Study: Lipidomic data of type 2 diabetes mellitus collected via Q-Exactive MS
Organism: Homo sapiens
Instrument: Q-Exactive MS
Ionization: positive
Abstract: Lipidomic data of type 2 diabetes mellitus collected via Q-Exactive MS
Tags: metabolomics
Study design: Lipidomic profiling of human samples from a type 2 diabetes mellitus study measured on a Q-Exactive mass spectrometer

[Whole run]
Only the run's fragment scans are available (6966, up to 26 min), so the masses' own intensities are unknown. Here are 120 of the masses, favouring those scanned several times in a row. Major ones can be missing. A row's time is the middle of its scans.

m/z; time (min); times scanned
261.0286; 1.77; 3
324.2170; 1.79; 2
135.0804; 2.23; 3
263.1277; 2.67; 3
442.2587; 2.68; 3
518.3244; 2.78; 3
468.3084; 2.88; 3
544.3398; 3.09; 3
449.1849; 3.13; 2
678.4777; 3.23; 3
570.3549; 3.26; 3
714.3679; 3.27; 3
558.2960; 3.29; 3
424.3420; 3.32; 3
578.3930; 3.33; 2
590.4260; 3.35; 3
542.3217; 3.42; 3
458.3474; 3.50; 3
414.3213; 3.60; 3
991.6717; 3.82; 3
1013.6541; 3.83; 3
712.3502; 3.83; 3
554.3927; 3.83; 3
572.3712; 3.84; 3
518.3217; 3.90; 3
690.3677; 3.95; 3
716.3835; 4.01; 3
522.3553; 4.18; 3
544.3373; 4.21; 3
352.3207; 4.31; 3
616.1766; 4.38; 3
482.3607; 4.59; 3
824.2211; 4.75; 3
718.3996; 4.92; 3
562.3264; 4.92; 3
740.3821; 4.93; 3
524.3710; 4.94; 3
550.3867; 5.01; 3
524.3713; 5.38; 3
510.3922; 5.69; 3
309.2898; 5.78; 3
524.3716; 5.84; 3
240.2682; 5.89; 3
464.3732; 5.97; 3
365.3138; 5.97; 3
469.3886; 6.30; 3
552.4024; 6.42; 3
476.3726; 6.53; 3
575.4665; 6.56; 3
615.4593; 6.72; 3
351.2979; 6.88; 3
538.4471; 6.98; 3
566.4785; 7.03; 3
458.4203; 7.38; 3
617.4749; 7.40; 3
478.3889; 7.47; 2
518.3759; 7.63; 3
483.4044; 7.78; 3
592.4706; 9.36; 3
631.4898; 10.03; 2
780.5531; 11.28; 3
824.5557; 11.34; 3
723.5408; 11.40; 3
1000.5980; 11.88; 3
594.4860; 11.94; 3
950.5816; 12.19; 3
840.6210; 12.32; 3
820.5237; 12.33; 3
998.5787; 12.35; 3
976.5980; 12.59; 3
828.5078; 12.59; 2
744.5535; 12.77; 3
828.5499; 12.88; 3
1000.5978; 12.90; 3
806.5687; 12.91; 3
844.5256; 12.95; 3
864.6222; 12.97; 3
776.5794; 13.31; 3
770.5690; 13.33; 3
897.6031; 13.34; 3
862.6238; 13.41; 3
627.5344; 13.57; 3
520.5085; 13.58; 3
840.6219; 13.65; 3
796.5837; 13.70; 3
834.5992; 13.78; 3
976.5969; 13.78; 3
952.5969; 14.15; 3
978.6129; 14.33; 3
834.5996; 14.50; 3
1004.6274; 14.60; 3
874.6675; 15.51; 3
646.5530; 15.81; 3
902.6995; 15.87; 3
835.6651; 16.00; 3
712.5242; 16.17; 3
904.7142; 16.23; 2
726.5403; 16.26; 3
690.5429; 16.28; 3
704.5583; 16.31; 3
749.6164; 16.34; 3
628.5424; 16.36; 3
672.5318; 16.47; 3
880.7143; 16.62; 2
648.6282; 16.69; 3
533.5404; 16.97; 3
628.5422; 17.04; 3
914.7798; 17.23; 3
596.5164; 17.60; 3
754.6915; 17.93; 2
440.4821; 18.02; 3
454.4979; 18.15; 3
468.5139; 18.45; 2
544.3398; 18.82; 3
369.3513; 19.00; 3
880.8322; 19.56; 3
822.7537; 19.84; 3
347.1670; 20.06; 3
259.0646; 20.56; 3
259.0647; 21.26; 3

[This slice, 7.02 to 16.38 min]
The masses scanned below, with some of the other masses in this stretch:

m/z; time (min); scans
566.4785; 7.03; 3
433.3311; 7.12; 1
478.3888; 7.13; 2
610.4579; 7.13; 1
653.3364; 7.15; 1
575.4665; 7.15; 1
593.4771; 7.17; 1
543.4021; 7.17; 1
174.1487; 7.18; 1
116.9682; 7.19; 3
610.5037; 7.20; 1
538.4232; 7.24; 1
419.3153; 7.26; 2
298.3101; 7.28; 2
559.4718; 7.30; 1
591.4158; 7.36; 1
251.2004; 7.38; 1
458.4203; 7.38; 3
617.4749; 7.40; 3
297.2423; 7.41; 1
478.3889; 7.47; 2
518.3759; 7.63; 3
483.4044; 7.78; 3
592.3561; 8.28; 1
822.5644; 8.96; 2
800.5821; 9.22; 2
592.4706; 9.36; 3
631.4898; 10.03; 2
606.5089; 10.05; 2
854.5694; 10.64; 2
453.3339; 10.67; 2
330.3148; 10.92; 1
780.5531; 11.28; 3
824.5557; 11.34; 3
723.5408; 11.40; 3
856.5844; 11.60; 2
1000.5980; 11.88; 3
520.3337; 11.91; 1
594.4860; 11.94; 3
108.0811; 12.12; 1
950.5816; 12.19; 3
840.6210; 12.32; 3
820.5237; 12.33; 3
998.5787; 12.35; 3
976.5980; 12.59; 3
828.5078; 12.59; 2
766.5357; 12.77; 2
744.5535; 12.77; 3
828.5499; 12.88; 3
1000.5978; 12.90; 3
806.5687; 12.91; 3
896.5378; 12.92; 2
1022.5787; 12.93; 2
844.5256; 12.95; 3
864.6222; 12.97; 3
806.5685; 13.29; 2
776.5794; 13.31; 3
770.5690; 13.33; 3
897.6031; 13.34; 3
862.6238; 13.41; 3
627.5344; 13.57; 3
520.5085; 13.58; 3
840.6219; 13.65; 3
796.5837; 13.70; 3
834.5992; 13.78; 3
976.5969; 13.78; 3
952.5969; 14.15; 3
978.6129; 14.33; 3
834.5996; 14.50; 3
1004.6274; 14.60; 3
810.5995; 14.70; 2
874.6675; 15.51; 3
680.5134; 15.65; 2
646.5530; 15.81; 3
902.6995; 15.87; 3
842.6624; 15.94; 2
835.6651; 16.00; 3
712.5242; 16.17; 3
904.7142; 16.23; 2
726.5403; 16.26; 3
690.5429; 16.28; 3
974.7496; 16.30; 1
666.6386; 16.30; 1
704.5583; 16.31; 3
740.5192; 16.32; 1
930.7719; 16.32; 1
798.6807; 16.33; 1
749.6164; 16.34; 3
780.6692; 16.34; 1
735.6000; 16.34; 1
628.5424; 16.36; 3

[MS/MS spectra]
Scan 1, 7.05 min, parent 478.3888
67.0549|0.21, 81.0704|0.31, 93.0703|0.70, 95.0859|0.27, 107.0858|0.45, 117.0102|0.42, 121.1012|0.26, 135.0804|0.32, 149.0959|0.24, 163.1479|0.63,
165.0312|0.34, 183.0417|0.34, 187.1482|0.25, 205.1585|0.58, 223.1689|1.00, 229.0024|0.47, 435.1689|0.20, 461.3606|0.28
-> Tentative composition C29H52NO4+.
Annotated peaks: 67.0549 = C5H7+; 81.0704 = C6H9+; 93.0703 = C7H9+; 95.0859 = C7H11+; 107.0858 = C8H11+; 121.1012 = C9H13+; 135.0804 = C9H11O+; 149.0959 = C10H13O+; 163.1479 = C12H19+; 187.1482 = C14H19+; 205.1585 = C14H21O+; 223.1689 = C14H23O2+

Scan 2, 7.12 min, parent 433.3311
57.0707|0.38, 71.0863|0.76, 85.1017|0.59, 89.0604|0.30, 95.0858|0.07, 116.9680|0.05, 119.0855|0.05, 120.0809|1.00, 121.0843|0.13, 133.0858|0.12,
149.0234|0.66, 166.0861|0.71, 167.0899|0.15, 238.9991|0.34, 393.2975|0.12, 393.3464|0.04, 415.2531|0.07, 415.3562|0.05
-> Fragments with one fitting formula: 149.0234 C8H5O3+, 133.0858 C6H13O3+, 120.0809 C8H10N+, 119.0855 C9H11+, 95.0858 C7H11+, 89.0604 C4H9O2+, 85.1017 C6H13+, 71.0863 C5H11+. Commonly read as 149.0234 (phthalate), 120.0809 (phenylalanine immonium), 89.0604 (polyethylene glycol unit), though other structures fit.

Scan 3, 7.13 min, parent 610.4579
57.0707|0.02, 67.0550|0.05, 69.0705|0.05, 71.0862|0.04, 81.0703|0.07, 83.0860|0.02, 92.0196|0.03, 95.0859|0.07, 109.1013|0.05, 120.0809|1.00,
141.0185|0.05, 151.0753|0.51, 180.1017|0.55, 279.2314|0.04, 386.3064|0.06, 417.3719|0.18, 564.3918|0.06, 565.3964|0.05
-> Tentative composition C37H60N3O4+.
Annotated peaks: 67.0550 = C5H7+; 69.0705 = C5H9+; 81.0703 = C6H9+; 95.0859 = C7H11+; 109.1013 = C8H13+; 120.0809 = C8H10N+; 141.0185 = C6H5O4+; 151.0753 = C9H11O2+; 180.1017 = C10H14NO2+; 386.3064 = C25H40NO2+; 417.3719 = C26H47N3O+•

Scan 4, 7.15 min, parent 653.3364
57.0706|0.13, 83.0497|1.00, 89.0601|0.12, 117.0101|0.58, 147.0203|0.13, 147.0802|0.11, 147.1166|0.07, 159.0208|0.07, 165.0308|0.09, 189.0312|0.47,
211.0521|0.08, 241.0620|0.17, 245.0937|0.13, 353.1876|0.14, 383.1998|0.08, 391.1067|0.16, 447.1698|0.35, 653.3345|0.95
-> Fragments with one fitting formula: 89.0601 C4H9O2+, 83.0497 C5H7O+.

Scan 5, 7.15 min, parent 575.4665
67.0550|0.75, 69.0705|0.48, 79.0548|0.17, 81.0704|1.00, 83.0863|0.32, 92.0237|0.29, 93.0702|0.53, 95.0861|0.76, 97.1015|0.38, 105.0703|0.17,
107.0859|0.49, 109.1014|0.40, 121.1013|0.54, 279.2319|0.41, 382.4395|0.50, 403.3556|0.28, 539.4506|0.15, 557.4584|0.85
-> Tentative composition C36H63O5+. Likely class: Glycerolipids.
Annotated peaks: 67.0550 = C5H7+; 69.0705 = C5H9+; 79.0548 = C6H7+; 81.0704 = C6H9+; 83.0863 = C6H11+; 93.0702 = C7H9+; 95.0861 = C7H11+; 97.1015 = C7H13+; 105.0703 = C8H9+; 107.0859 = C8H11+; 109.1014 = C8H13+; 121.1013 = C9H13+; 279.2319 = C18H31O2+; 557.4584 = C36H61O4+ (loss of H2O)

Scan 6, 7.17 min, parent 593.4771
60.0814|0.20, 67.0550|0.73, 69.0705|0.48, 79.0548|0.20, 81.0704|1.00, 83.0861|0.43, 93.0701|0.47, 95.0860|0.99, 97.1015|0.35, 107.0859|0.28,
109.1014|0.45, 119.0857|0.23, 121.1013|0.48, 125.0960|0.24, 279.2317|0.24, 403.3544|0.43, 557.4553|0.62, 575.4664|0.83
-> Tentative composition C36H65O6+.
Annotated peaks: 67.0550 = C5H7+; 69.0705 = C5H9+; 79.0548 = C6H7+; 81.0704 = C6H9+; 83.0861 = C6H11+; 93.0701 = C7H9+; 95.0860 = C7H11+; 97.1015 = C7H13+; 107.0859 = C8H11+; 109.1014 = C8H13+; 119.0857 = C9H11+; 121.1013 = C9H13+; 125.0960 = C8H13O+

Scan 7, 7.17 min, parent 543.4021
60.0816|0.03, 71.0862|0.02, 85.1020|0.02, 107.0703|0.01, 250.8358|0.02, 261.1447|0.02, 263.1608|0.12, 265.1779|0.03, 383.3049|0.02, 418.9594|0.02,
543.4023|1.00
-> Tentative composition C32H56NaO5+. Another ion of the same compound would help confirm this.

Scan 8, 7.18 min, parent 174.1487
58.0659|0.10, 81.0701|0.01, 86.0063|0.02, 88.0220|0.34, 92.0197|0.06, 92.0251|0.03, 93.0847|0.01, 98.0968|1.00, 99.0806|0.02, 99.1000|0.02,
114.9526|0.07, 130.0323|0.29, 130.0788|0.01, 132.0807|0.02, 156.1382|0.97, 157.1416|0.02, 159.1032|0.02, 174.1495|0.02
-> Composition C9H20NO2+; not identified further.
Annotated peaks: 58.0659 = C3H8N+; 98.0968 = C6H12N+ (loss of C3H8O2); 156.1382 = C9H18NO+ (loss of H2O); 174.1495 = C9H20NO2+ precursor

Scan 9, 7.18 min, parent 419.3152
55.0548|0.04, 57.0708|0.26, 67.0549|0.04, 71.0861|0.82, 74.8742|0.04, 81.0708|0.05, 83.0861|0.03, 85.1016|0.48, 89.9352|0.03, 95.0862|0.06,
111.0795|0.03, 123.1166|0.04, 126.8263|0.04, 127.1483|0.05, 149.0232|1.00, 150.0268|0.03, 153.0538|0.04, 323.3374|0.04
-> Ion C26H43O4+, likely [M+H]+ of C26H42O4; structure open. Likely class: Benzene and substituted derivatives.
Annotated peaks: 57.0708 = C4H9+; 67.0549 = C5H7+; 71.0861 = C5H11+; 81.0708 = C6H9+; 85.1016 = C6H13+; 95.0862 = C7H11+; 127.1483 = C9H19+; 149.0232 = C8H5O3+

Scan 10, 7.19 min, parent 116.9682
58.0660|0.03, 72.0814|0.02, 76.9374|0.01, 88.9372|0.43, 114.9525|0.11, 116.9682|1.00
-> Likely inorganic or metal-containing ion.

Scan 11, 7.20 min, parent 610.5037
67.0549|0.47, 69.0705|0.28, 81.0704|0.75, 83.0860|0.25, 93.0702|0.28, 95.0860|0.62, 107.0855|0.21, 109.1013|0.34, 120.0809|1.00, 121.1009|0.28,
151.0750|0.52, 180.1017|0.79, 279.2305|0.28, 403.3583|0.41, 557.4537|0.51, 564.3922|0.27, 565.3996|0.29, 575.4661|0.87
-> Tentative composition C36H68NO6+.
Annotated peaks: 67.0549 = C5H7+; 69.0705 = C5H9+; 81.0704 = C6H9+; 83.0860 = C6H11+; 93.0702 = C7H9+; 95.0860 = C7H11+; 107.0855 = C8H11+; 109.1013 = C8H13+; 121.1009 = C9H13+; 151.0750 = C9H11O2+; 180.1017 = C10H14NO2+; 403.3583 = C27H47O2+

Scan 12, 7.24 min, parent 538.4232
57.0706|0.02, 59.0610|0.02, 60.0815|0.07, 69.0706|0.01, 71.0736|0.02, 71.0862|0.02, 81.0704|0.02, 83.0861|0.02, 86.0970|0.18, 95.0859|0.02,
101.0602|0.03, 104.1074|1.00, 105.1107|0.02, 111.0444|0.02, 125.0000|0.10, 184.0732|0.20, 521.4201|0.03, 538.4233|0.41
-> Ion C28H61NO6P+, likely [M+H]+ of C28H60NO6P; structure open.
Annotated peaks: 60.0815 = C3H10N+; 86.0970 = C5H12N+; 104.1074 = C5H14NO+; 125.0000 = C2H6O4P+; 184.0732 = C5H15NO4P+; 538.4233 = C28H61NO6P+ precursor

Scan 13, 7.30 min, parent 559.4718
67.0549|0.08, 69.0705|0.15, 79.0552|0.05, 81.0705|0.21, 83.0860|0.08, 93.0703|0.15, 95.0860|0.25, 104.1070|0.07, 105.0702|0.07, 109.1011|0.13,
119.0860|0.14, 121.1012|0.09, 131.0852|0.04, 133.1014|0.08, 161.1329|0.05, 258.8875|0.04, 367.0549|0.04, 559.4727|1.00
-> Composition C36H63O4+; not identified further. Another ion of the same compound would help confirm this.
Annotated peaks: 67.0549 = C5H7+; 69.0705 = C5H9+; 79.0552 = C6H7+; 81.0705 = C6H9+; 83.0860 = C6H11+; 93.0703 = C7H9+; 95.0860 = C7H11+; 105.0702 = C8H9+; 109.1011 = C8H13+; 119.0860 = C9H11+; 121.1012 = C9H13+; 131.0852 = C10H11+; 133.1014 = C10H13+; 161.1329 = C12H17+; 559.4727 = C36H63O4+ precursor

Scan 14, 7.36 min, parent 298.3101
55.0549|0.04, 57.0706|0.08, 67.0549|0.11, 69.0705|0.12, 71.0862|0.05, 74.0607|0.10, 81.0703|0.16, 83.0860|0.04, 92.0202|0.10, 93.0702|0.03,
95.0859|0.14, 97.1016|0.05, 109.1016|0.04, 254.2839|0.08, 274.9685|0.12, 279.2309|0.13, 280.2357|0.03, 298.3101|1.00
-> Composition C19H40NO+; not identified further.
Annotated peaks: 55.0549 = C4H7+; 57.0706 = C4H9+; 67.0549 = C5H7+; 69.0705 = C5H9+; 71.0862 = C5H11+; 74.0607 = C3H8NO+; 81.0703 = C6H9+; 83.0860 = C6H11+; 93.0702 = C7H9+; 95.0859 = C7H11+; 97.1016 = C7H13+; 109.1016 = C8H13+; 298.3101 = C19H40NO+ precursor

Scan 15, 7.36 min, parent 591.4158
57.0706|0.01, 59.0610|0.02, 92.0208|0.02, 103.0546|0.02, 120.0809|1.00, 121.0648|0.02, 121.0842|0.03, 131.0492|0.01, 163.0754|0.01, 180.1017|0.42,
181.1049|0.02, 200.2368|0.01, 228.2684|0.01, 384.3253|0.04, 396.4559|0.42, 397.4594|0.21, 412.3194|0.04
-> Ion C37H55N2O4+, likely [M+H]+ of C37H54N2O4; structure open.
Candidates for C37H54N2O4 [M+H]+, with the chance of each: CCCCCCCCC=CCCCCCCCC(=O)NC(Cc1ccccc1)C(=O)NC(Cc1ccccc1)C(=O)OC (in silico): 0.17; other: 0.83
Annotated peaks: 120.0809 = C8H10N+; 180.1017 = C10H14NO2+

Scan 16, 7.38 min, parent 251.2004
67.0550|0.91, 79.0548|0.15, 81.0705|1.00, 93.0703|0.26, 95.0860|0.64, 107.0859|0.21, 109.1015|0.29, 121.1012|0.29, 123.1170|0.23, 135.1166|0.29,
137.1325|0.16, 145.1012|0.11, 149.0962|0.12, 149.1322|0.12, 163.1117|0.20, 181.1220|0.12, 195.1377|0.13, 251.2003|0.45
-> Composition C16H27O2+; not identified further.
Annotated peaks: 67.0550 = C5H7+; 79.0548 = C6H7+; 81.0705 = C6H9+; 93.0703 = C7H9+; 95.0860 = C7H11+; 107.0859 = C8H11+; 109.1015 = C8H13+; 121.1012 = C9H13+; 123.1170 = C9H15+; 135.1166 = C10H15+; 137.1325 = C10H17+; 149.0962 = C10H13O+; 149.1322 = C11H17+; 163.1117 = C11H15O+ (loss of C5H12O); 181.1220 = C11H17O2+ (loss of C5H10); 195.1377 = C12H19O2+ (loss of C4H8); 251.2003 = C16H27O2+ precursor

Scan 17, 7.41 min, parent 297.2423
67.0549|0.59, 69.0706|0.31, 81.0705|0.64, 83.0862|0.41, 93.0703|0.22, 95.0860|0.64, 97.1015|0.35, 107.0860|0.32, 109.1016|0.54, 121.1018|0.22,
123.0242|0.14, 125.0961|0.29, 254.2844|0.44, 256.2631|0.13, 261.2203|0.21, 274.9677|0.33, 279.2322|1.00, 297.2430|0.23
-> Composition C18H33O3+; not identified further.
Annotated peaks: 67.0549 = C5H7+; 69.0706 = C5H9+; 81.0705 = C6H9+; 83.0862 = C6H11+; 93.0703 = C7H9+; 95.0860 = C7H11+; 97.1015 = C7H13+; 107.0860 = C8H11+; 109.1016 = C8H13+; 121.1018 = C9H13+; 125.0961 = C8H13O+; 279.2322 = C18H31O2+ (loss of H2O); 297.2430 = C18H33O3+ precursor

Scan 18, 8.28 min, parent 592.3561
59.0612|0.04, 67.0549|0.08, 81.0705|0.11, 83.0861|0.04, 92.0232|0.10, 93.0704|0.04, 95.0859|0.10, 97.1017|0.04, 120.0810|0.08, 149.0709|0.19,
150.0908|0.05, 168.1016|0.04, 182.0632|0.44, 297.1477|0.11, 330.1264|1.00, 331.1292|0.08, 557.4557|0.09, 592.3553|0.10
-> Fragments with one fitting formula: 149.0709 C8H9N2O+, 120.0810 C8H10N+, 95.0859 C7H11+, 81.0705 C6H9+, 67.0549 C5H7+.

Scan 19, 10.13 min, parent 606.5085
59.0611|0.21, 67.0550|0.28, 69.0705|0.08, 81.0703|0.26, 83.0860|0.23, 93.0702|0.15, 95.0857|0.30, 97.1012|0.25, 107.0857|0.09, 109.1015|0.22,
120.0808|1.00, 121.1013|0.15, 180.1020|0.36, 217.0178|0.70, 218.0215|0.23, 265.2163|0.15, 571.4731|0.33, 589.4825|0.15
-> Tentative composition C37H68NO5+.
Annotated peaks: 67.0550 = C5H7+; 69.0705 = C5H9+; 81.0703 = C6H9+; 83.0860 = C6H11+; 93.0702 = C7H9+; 95.0857 = C7H11+; 97.1012 = C7H13+; 107.0857 = C8H11+; 109.1015 = C8H13+; 121.1013 = C9H13+; 180.1020 = C10H14NO2+; 265.2163 = C17H29O2+; 571.4731 = C37H63O4+ (loss of H2O + NH3); 589.4825 = C37H65O5+ (loss of NH3)

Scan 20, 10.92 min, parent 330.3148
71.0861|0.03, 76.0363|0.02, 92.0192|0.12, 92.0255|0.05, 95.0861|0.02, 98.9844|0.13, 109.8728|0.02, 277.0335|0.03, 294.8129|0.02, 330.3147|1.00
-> Fragments with one fitting formula: 95.0861 C7H11+, 71.0861 C5H11+.

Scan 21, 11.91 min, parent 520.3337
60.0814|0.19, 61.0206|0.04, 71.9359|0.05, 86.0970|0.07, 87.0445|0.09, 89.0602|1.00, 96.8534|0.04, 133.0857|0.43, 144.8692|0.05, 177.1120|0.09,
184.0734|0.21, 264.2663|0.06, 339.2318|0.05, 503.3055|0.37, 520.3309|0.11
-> [M+NH4]+ of C22H46O12; probably undecaethylene glycol, OCCOCCOCCOCCOCCOCCOCCOCCOCCOCCOCCO or a near isomer.
Candidates for C22H46O12 [M+NH4]+, with the chance of each: undecaethylene glycol, OCCOCCOCCOCCOCCOCCOCCOCCOCCOCCOCCO: 0.29; other: 0.71
Annotated peaks: 87.0445 = C4H7O2+; 89.0602 = C4H9O2+; 133.0857 = C6H13O3+; 177.1120 = C8H17O4+; 520.3309 = C22H50NO12+ precursor

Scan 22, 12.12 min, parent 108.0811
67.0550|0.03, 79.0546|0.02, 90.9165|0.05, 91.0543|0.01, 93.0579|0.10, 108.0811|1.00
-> Ion C7H10N+, likely [M+H]+ of C7H9N; structure open.
Candidates for C7H9N [M+H]+, with the chance of each: 4-Methylaniline, Cc1ccc(N)cc1: 0.11; N-Methylaniline, CNc1ccccc1: 0.08; o-Toluidine, Cc1ccccc1N: 0.05; other: 0.76
Annotated peaks: 67.0550 = C5H7+ (loss of C2H3N); 79.0546 = C6H7+ (loss of CH3N); 91.0543 = C7H7+ (loss of NH3); 93.0579 = C6H7N+•; 108.0811 = C7H10N+ precursor

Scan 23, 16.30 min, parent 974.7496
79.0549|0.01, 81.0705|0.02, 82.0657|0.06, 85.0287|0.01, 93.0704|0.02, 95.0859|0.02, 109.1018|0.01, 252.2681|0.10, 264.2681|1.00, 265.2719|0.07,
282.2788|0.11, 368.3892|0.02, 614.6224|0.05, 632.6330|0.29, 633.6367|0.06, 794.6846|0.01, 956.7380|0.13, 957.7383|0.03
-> Composition C54H104NO13+; not identified further.

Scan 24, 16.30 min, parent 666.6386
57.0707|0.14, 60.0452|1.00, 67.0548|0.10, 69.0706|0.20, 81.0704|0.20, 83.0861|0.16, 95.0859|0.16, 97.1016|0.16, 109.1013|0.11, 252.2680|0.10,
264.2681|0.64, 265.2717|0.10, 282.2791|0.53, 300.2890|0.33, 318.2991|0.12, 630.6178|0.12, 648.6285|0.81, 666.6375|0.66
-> Fragments with one fitting formula: 109.1013 C8H13+, 97.1016 C7H13+, 95.0859 C7H11+, 83.0861 C6H11+, 81.0704 C6H9+, 69.0706 C5H9+, 67.0548 C5H7+.

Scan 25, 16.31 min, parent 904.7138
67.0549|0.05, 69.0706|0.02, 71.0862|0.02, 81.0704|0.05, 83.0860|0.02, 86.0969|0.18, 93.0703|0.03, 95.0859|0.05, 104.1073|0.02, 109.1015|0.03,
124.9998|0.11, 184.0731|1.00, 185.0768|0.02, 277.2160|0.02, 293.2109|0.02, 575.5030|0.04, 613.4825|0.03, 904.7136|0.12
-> Ion C54H99NO7P+, likely [M+H]+ of C54H98NO7P; structure open. A better scan would help confirm this.
Annotated peaks: 67.0549 = C5H7+; 81.0704 = C6H9+; 86.0969 = C5H12N+; 95.0859 = C7H11+; 124.9998 = C2H6O4P+; 184.0731 = C5H15NO4P+; 904.7136 = C54H99NO7P+ precursor

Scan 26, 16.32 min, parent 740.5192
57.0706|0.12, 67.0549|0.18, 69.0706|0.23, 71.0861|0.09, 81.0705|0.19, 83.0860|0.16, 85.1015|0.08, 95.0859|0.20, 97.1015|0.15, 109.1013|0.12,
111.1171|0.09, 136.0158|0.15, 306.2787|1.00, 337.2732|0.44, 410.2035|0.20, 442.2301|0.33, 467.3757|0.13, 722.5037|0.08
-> Tentative composition C41H75NO8P+. A better scan would help confirm this.

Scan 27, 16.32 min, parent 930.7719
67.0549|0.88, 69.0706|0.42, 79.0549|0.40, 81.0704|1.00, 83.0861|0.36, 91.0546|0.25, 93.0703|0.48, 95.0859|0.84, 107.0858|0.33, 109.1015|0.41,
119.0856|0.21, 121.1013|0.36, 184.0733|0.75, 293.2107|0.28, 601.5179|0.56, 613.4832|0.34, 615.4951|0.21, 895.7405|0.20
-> Fragments with one fitting formula: 121.1013 C9H13+, 119.0856 C9H11+, 109.1015 C8H13+, 107.0858 C8H11+, 95.0859 C7H11+, 93.0703 C7H9+, 91.0546 C7H7+, 83.0861 C6H11+, 81.0704 C6H9+, 79.0549 C6H7+, 69.0706 C5H9+, 67.0549 C5H7+. Commonly read as 91.0546 (benzyl or tropylium), though other structures fit.

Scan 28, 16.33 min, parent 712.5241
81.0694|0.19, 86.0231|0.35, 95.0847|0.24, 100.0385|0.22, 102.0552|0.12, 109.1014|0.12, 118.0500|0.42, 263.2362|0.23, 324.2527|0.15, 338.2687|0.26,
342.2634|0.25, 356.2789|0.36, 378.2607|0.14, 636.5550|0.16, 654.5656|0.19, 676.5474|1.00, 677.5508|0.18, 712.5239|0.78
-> Fragments with one fitting formula: 118.0500 C4H8NO3+, 109.1014 C8H13+, 102.0552 C4H8NO2+.

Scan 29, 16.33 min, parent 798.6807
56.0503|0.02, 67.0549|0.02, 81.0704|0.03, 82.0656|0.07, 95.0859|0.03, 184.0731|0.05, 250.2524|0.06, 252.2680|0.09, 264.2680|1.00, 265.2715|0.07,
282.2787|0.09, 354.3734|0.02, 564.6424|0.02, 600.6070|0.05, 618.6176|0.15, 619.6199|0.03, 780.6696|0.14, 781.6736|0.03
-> Lipid: HexCer 18:1;O2/23:0 (C47H91NO8, [M+H]+).
Annotated peaks: 82.0656 = C5H8N+

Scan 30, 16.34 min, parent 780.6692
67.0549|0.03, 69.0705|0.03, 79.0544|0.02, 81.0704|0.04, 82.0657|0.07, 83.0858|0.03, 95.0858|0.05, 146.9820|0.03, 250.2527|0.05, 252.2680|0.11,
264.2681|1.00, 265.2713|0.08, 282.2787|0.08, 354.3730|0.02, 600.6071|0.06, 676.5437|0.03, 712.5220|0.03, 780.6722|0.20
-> Appears at about the same time as scan 29, and together they fit one molecule, C47H91NO8, as [M+H]+ there and [M+H-H2O]+ here. The ion is then C47H90NO7+.

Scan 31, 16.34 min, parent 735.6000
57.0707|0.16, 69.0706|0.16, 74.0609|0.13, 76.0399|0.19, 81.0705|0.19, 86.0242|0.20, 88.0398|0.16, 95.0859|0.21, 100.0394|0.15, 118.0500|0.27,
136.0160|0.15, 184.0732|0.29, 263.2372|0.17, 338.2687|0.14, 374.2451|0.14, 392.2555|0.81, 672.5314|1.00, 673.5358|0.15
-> Fragments with one fitting formula: 118.0500 C4H8NO3+, 100.0394 C4H6NO2+, 95.0859 C7H11+, 88.0398 C3H6NO2+, 86.0242 C3H4NO2+, 81.0705 C6H9+, 76.0399 C2H6NO2+.

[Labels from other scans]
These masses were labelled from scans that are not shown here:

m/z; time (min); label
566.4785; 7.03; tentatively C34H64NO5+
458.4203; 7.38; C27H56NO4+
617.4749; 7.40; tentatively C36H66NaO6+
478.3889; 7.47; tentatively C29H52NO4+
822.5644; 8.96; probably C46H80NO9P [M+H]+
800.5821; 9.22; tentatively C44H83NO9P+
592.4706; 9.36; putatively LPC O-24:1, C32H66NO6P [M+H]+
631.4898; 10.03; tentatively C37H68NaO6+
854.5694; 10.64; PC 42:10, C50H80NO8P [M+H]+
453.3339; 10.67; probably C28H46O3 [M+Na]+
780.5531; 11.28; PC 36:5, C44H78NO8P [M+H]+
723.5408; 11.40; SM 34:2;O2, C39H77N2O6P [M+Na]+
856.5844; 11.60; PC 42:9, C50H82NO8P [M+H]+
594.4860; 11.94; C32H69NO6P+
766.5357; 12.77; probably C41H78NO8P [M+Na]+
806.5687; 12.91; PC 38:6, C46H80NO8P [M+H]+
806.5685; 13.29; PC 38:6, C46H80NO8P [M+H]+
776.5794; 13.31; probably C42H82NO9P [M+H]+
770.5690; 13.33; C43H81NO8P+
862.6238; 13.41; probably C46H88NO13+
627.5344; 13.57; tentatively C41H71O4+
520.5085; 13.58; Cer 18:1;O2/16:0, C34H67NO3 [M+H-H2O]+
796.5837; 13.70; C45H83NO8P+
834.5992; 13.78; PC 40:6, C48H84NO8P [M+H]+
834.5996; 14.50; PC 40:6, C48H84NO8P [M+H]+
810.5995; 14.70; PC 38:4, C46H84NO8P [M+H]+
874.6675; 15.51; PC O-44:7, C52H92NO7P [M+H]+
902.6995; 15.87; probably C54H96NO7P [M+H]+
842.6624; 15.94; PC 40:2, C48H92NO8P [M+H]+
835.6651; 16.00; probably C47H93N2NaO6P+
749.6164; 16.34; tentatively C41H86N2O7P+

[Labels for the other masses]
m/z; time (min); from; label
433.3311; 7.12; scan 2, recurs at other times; not assigned (perhaps background, or a peak's tail)
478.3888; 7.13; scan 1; tentatively C29H52NO4+
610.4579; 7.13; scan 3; tentatively C37H60N3O4+
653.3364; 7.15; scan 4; not assigned
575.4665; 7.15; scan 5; tentatively C36H63O5+
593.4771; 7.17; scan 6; tentatively C36H65O6+
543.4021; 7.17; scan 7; tentatively C32H56NaO5+
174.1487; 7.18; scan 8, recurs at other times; C9H20NO2+ (perhaps background, or a peak's tail)
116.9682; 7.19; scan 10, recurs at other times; probably an inorganic or metal-containing ion (perhaps background, or a peak's tail)
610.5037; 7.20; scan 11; tentatively C36H68NO6+
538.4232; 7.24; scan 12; probably C28H60NO6P [M+H]+
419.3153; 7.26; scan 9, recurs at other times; probably C26H42O4 [M+H]+ (perhaps background, or a peak's tail)
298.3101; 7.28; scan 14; C19H40NO+
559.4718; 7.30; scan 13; probably C36H63O4+
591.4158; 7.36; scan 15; probably C37H54N2O4 [M+H]+
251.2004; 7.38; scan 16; C16H27O2+
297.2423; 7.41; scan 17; C18H33O3+
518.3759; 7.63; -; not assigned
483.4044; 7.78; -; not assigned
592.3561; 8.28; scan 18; not assigned
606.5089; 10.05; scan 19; tentatively C37H68NO5+
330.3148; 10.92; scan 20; not assigned
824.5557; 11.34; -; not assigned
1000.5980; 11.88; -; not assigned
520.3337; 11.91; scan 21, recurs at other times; likely undecaethylene glycol or an isomer, C22H46O12 [M+NH4]+, usually a lab contaminant (perhaps background, or a peak's tail)
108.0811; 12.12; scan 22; probably C7H9N [M+H]+
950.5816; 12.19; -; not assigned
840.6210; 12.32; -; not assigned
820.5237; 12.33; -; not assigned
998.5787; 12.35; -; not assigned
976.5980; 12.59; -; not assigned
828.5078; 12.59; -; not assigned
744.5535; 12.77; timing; probably [M+H]+ of the molecule that gives 766.5357 (C41H78NO8P)
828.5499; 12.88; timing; probably [M+Na]+ of the molecule that gives 806.5687 (PC 38:6)
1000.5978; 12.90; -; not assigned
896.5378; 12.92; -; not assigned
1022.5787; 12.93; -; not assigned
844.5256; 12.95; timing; probably [M+K]+ of the molecule that gives 806.5687 (PC 38:6)
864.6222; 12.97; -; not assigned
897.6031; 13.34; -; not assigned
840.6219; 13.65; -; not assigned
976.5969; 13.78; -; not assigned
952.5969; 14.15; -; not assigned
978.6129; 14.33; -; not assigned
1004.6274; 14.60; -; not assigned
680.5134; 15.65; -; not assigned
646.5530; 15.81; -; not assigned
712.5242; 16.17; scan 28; not assigned
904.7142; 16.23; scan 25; probably C54H98NO7P [M+H]+
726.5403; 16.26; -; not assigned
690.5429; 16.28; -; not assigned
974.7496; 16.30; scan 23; probably C54H104NO13+
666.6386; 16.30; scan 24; not assigned
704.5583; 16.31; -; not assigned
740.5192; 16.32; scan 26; tentatively C41H75NO8P+
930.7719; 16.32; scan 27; not assigned
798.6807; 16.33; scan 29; HexCer 18:1;O2/23:0, C47H91NO8 [M+H]+
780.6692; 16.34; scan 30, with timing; probably [M+H-H2O]+ of the molecule that gives 798.6807 (HexCer 18:1;O2/23:0)
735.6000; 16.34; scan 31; not assigned
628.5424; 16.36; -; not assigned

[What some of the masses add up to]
- At 12.77 min, 2 masses probably come from one molecule, C41H78NO8P: 766.5357 [M+Na]+ and 744.5535 [M+H]+.
- At 12.91 min, 3 masses probably come from one molecule, PC 38:6 (C46H80NO8P): 806.5687 [M+H]+, 828.5499 [M+Na]+ and 844.5256 [M+K]+.
- At 16.33 min, 2 masses probably come from one molecule, HexCer 18:1;O2/23:0 (C47H91NO8): 798.6807 [M+H]+ and 780.6692 [M+H-H2O]+.